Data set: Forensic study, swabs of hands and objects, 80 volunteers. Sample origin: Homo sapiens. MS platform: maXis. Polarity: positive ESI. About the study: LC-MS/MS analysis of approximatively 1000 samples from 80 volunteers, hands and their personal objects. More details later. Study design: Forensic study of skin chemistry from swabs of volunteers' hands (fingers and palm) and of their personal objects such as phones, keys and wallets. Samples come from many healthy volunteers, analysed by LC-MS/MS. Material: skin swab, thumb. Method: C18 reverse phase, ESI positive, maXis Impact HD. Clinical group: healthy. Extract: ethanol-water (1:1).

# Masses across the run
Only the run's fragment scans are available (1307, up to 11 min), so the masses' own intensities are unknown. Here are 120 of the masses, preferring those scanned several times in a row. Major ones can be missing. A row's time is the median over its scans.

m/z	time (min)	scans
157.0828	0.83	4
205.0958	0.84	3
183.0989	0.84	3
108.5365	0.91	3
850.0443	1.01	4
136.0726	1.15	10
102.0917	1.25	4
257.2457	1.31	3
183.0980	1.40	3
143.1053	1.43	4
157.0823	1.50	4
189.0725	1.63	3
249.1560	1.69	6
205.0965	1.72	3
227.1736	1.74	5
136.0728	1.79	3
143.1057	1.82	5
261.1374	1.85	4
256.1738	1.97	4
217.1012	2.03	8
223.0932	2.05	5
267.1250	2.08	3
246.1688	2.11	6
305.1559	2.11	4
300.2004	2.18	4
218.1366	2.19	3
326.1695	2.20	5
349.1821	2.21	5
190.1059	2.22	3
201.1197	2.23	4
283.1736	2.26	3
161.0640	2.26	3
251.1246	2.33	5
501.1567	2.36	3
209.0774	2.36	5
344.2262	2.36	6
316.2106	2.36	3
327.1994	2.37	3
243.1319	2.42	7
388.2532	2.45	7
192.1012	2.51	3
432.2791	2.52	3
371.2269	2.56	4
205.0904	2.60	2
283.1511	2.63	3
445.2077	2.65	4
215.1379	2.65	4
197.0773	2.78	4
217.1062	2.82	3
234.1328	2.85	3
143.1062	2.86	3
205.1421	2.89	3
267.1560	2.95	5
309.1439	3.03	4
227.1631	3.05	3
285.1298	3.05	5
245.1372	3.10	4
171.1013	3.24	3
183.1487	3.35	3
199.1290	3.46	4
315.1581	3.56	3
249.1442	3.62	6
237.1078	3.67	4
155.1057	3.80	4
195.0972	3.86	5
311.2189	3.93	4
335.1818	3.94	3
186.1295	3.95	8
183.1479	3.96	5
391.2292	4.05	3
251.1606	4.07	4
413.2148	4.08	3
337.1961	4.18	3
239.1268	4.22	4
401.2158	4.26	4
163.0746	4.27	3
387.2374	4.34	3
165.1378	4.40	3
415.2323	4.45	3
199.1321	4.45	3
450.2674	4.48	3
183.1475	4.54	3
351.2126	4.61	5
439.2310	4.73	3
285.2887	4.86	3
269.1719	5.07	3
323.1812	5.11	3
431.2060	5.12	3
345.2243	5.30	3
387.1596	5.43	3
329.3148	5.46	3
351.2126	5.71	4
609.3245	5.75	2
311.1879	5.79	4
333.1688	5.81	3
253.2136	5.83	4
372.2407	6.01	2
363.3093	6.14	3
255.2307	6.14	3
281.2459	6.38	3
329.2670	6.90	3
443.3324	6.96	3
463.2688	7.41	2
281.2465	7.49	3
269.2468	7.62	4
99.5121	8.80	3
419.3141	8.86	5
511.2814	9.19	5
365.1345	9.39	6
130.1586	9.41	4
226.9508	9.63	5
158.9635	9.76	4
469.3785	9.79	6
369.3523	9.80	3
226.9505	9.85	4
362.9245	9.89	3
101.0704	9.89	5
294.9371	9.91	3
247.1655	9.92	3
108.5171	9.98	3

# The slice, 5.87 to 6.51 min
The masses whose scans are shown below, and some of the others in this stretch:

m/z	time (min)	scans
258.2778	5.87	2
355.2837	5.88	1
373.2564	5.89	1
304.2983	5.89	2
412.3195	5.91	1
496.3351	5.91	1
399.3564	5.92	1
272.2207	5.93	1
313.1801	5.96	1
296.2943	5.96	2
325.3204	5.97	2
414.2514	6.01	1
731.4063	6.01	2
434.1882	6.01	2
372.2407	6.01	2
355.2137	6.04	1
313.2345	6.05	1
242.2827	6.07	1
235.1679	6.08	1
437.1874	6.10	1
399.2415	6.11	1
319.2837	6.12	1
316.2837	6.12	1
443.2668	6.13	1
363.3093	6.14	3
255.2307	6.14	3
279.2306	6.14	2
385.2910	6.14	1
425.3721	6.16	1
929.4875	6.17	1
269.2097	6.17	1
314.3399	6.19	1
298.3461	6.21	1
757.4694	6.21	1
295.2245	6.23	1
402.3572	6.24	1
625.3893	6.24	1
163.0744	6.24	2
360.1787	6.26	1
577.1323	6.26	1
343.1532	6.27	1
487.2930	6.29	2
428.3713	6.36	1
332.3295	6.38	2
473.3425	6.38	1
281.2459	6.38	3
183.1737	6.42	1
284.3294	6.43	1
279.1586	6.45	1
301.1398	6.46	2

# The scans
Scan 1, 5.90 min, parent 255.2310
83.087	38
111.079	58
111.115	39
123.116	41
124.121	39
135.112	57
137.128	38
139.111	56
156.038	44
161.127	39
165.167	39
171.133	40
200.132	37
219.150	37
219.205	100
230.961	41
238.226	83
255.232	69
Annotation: Best ion formula, uncertain: C16H31O2+. Some main peaks are unassigned, so the spectrum may be mixed.

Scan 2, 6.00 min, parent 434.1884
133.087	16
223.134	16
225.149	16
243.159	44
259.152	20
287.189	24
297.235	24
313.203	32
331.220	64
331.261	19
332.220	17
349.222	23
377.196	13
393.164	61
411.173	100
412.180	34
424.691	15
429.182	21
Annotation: Best ion formula, uncertain: C25H28N3O2S+.

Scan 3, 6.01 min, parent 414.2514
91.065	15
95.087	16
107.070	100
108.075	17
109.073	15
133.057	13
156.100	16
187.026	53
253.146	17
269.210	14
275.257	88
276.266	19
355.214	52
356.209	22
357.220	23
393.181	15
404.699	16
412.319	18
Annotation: Best ion formula, uncertain: C18H40NO7S+. A better scan would help confirm this.
Peaks: 356.209 C15H34NO6S+ loss of C3H6O; 355.214 C16H35O6S+ loss of C2H5NO; 275.257 C16H35O3+; 269.210 C16H29O3+; 253.146 C11H25O4S+; 187.026 C4H11O6S+; 107.070 C4H11O3+

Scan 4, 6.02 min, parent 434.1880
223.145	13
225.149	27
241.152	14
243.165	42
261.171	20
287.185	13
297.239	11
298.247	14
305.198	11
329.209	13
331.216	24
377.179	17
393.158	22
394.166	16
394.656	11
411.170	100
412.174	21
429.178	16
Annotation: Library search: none. Formula: undetermined.

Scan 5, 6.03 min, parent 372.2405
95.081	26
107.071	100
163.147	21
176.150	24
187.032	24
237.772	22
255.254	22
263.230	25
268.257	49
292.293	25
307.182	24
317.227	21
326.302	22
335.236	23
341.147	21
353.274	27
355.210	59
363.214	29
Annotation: Best ion formula, uncertain: C16H38NO6S+. This ion alone may not settle the call. Some main peaks are unassigned, so the spectrum may be mixed.

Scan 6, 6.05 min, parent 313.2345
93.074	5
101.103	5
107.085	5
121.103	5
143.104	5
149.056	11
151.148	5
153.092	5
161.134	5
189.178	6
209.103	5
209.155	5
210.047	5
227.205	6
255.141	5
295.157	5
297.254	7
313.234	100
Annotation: Best ion formula, uncertain: C16H34NaO4+. This ion alone may not settle the call.

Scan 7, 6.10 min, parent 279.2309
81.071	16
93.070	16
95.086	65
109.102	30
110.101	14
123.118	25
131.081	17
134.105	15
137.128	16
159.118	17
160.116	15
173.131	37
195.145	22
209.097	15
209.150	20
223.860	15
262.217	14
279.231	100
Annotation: Composition C18H31O2+; not identified further. Some main peaks are unassigned, so the spectrum may be mixed.

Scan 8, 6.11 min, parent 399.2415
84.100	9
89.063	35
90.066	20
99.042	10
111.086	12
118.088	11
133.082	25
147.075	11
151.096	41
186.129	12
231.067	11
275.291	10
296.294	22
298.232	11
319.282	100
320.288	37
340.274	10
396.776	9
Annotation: Best ion formula, uncertain: C18H39O7S+. Some main peaks are unassigned, so the spectrum may be mixed.

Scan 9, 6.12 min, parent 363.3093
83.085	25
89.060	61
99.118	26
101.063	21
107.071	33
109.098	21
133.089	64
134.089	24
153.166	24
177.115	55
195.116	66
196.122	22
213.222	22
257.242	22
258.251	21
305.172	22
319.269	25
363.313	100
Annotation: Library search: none. Formula: undetermined. Low-mass fragments fit 99.118 C7H15+, 89.060 C4H9O2+, 83.085 C6H11+.

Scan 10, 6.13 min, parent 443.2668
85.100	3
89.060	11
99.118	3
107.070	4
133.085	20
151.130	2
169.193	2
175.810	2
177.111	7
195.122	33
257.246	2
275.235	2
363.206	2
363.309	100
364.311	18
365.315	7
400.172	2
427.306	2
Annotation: [M+H]+ of C20H42O8S; probably CCCCCCCCCCCCOCCOCCOCCOCCOS(=O)(=O)O or a near isomer. Class: Organic sulfuric acids and derivatives.
Peaks: 363.309 C20H43O5+ loss of SO3; 195.122 C8H19O5+; 177.111 C8H17O4+; 133.085 C6H13O3+; 107.070 C4H11O3+; 89.060 C4H9O2+

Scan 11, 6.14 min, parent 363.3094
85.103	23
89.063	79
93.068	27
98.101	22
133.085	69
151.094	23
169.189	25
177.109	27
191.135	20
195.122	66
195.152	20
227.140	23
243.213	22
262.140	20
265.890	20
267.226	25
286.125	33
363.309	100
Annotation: Best ion formula, uncertain: C20H43O5+. Some main peaks are unassigned, so the spectrum may be mixed.

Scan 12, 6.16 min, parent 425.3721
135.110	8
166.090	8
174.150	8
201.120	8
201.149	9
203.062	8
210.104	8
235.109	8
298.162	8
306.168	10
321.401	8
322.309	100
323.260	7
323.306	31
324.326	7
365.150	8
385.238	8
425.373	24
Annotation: Best ion formula, uncertain: C25H49N2O3+. Class: Carboxylic acids and derivatives.
Peaks: 425.373 C25H49N2O3+ (precursor); 324.326 C21H42NO+; 323.306 C20H39N2O+; 322.309 C21H40NO+; 201.149 C11H21O3+
Chance of each structure for C25H48N2O3 [M+H]+: CCCCCCCCC=CCCCCCCCC(=O)NCCC[N+](C)(C)CC(=O)[O-]: 45%; none of these: 55%

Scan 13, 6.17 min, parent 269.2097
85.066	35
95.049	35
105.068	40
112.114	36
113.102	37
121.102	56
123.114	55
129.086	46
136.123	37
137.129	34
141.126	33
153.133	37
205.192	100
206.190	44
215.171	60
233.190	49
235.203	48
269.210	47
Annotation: Best ion formula, uncertain: C16H29O3+. Some main peaks are unassigned, so the spectrum may be mixed.

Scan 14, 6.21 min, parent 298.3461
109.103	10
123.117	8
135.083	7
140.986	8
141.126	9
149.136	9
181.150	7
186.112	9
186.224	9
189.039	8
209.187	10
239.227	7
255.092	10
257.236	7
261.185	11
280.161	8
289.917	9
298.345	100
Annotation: Best ion formula, uncertain: C20H44N+.

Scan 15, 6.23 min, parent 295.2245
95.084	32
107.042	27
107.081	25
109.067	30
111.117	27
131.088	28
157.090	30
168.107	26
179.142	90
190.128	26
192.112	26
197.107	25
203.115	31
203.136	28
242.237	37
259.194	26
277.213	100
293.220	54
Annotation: Best ion formula, uncertain: C18H31O3+. Some main peaks are unassigned, so the spectrum may be mixed.

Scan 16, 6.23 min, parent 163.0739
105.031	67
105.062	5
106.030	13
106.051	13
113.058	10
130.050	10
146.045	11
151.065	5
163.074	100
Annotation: Composition C10H11O2+; not identified further. A better scan would help confirm this.

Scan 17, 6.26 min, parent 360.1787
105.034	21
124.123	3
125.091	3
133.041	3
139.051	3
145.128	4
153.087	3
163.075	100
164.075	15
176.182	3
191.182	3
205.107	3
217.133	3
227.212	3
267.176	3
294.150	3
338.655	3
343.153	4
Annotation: Composition C20H26NO5+; not identified further. A better scan would help confirm this.
Peaks: 343.153 C20H23O5+ loss of NH3; 163.075 C10H11O2+

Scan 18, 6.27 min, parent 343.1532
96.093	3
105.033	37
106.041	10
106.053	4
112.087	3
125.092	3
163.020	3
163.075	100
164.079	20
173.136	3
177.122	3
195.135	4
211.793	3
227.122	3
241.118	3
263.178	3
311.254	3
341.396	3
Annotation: Tentatively Di(propylene glycol) dibenzoate, CC(COCC(C)OC(=O)c1ccccc1)OC(=O)c1ccccc1 (C20H22O5, [M+H]+). A better scan would help confirm this.
Peaks: 163.075 C10H11O2+; 105.033 C7H5O+
Chance of each structure for C20H22O5 [M+H]+: Di(propylene glycol) dibenzoate, CC(COCC(C)OC(=O)c1ccccc1)OC(=O)c1ccccc1: 50%; 2-(2-benzoyloxypropoxy)propyl benzoate, CC(COC(=O)c1ccccc1)OCC(C)OC(=O)c1ccccc1: 7%; 3-(3-benzoyloxypropoxy)propyl benzoate, O=C(OCCCOCCCOC(=O)c1ccccc1)c1ccccc1: 6%; none of these: 37%

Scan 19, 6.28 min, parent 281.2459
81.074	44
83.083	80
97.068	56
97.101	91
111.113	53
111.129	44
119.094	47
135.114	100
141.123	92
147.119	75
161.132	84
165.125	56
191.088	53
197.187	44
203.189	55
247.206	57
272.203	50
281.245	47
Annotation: Best ion formula, uncertain: C18H33O2+. Some main peaks are unassigned, so the spectrum may be mixed.

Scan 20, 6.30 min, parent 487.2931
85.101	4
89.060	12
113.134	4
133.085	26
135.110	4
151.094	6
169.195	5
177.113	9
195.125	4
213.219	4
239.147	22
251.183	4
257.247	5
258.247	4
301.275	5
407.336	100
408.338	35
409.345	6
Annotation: [M+H]+ of C22H46O9S; probably C12-alkyl-5-ethoxy-sulfate, CCCCCCCCCCCCOCCOCCOCCOCCOCCOS(=O)(=O)O or a near isomer. Class: Organic sulfuric acids and derivatives.
Peaks: 407.336 C22H47O6+ loss of SO3; 257.247 C16H33O2+; 177.113 C8H17O4+; 169.195 C12H25+; 133.085 C6H13O3+; 89.060 C4H9O2+

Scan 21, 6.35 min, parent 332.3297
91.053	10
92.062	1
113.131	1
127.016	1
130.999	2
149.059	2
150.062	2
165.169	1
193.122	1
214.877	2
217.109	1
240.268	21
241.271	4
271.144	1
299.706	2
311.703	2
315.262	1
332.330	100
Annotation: [M]+ of C23H42N; a weak lead is Benzyl-dimethyl-tetradecylammonium, CCCCCCCCCCCCCC[N+](C)(C)Cc1ccccc1 or something close to it. Class: Benzene and substituted derivatives.
Peaks: 332.330 C23H42N+ (precursor); 240.268 C16H34N+ loss of C7H8; 113.131 C8H17+; 91.053 C7H7+

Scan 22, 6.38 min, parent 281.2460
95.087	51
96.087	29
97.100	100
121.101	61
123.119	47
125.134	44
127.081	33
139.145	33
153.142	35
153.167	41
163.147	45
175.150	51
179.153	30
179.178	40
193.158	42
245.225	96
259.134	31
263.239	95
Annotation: Composition C18H33O2+; not identified further. Some main peaks are unassigned, so the spectrum may be mixed.

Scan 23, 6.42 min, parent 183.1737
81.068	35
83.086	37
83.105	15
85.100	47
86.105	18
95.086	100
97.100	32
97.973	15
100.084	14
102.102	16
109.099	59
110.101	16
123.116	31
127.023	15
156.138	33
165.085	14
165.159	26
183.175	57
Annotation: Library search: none. Formula: undetermined. Low-mass fragments fit 123.116 C9H15+, 95.086 C7H11+, 85.100 C6H13+, 83.086 C6H11+.

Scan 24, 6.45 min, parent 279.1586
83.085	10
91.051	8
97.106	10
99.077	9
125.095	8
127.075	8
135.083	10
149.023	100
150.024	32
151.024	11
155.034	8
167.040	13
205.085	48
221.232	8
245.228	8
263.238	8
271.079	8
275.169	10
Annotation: [M+H]+ of C16H22O4; a weak lead is Dibutyl phthalate, CCCCOC(=O)c1ccccc1C(=O)OCCCC or something close to it. Class: Benzene and substituted derivatives.
Peaks: 205.085 C12H13O3+ loss of C4H10O; 155.034 C7H7O4+; 149.023 C8H5O3+; 127.075 C7H11O2+; 125.095 C8H13O+; 83.085 C6H11+
Chance of each structure for C16H22O4 [M+H]+: Dibutyl phthalate, CCCCOC(=O)c1ccccc1C(=O)OCCCC: 32%; Butyl isobutyl phthalate, CCCCOC(=O)c1ccccc1C(=O)OCC(C)C: 4%; none of these: 64%

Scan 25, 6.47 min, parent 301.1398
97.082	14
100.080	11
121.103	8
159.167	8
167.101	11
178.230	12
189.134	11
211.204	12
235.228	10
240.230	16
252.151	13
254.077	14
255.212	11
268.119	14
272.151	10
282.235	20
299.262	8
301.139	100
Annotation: Elutes with scan 24, and together they fit one molecule, C16H22O4, as [M+H]+ there and [M+Na]+ here. That would make the ion C16H22NaO4+.

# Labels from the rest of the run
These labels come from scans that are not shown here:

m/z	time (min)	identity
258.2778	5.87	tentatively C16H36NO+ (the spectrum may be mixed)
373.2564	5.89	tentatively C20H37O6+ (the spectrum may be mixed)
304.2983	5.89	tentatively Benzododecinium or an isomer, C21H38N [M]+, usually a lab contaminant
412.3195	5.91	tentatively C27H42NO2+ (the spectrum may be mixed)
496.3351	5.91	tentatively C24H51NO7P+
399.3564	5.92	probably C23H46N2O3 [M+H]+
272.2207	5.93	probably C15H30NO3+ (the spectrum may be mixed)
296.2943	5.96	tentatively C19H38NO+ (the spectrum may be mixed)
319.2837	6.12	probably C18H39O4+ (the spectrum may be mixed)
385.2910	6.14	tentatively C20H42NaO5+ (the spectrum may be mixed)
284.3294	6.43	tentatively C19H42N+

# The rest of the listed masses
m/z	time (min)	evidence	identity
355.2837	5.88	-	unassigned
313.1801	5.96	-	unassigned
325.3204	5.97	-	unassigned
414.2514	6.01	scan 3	tentatively C18H40NO7S+
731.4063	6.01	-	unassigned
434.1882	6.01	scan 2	tentatively C25H28N3O2S+
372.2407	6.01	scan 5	tentatively C16H38NO6S+ (the spectrum may be mixed)
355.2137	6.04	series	likely a PEG-type polymer or detergent, in a series with steps of C2H4O
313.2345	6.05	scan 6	tentatively C16H34NaO4+
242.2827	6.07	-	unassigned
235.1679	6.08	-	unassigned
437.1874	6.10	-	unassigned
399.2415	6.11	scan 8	tentatively C18H39O7S+ (the spectrum may be mixed), in a PEG-type series, so probably a contaminant
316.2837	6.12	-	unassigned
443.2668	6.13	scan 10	likely CCCCCCCCCCCCOCCOCCOCCOCCOS(=O)(=O)O or an isomer, C20H42O8S [M+H]+, usually a lab contaminant
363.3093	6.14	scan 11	tentatively C20H43O5+ (the spectrum may be mixed)
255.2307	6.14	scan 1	tentatively C16H31O2+ (the spectrum may be mixed)
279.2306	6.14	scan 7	probably C18H31O2+ (the spectrum may be mixed)
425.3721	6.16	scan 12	tentatively C25H49N2O3+
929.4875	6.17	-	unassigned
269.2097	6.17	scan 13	tentatively C16H29O3+ (the spectrum may be mixed)
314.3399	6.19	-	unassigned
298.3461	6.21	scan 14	tentatively C20H44N+
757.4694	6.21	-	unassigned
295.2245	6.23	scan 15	tentatively C18H31O3+ (the spectrum may be mixed)
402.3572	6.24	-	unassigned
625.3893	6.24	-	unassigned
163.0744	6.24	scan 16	probably C10H11O2+
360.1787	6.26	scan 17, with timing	probably [M+NH4]+ of the molecule that gives 343.1532 (tentatively Di(propylene glycol) dibenzoate), usually a lab contaminant
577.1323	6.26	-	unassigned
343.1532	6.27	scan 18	tentatively Di(propylene glycol) dibenzoate, C20H22O5 [M+H]+, usually a lab contaminant
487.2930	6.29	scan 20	likely C12-alkyl-5-ethoxy-sulfate or an isomer, C22H46O9S [M+H]+, usually a lab contaminant
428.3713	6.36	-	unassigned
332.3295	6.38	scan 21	tentatively Benzyl-dimethyl-tetradecylammonium or an isomer, C23H42N [M]+, usually a lab contaminant
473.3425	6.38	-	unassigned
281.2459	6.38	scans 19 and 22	tentatively C18H33O2+ (the spectrum may be mixed)
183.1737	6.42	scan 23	unassigned
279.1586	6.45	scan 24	tentatively Dibutyl phthalate or an isomer, C16H22O4 [M+H]+, usually a lab contaminant
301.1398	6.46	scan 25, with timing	probably [M+Na]+ of the molecule that gives 279.1586 (tentatively Dibutyl phthalate or an isomer), usually a lab contaminant

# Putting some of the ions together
- At 6.27 min, 2 masses probably come from one molecule, tentatively Di(propylene glycol) dibenzoate (C20H22O5), usually a lab contaminant: 343.1532 [M+H]+ and 360.1787 [M+NH4]+.
- At 6.45 min, 2 masses probably come from one molecule, tentatively Dibutyl phthalate or an isomer (C16H22O4), usually a lab contaminant: 279.1586 [M+H]+ and 301.1398 [M+Na]+.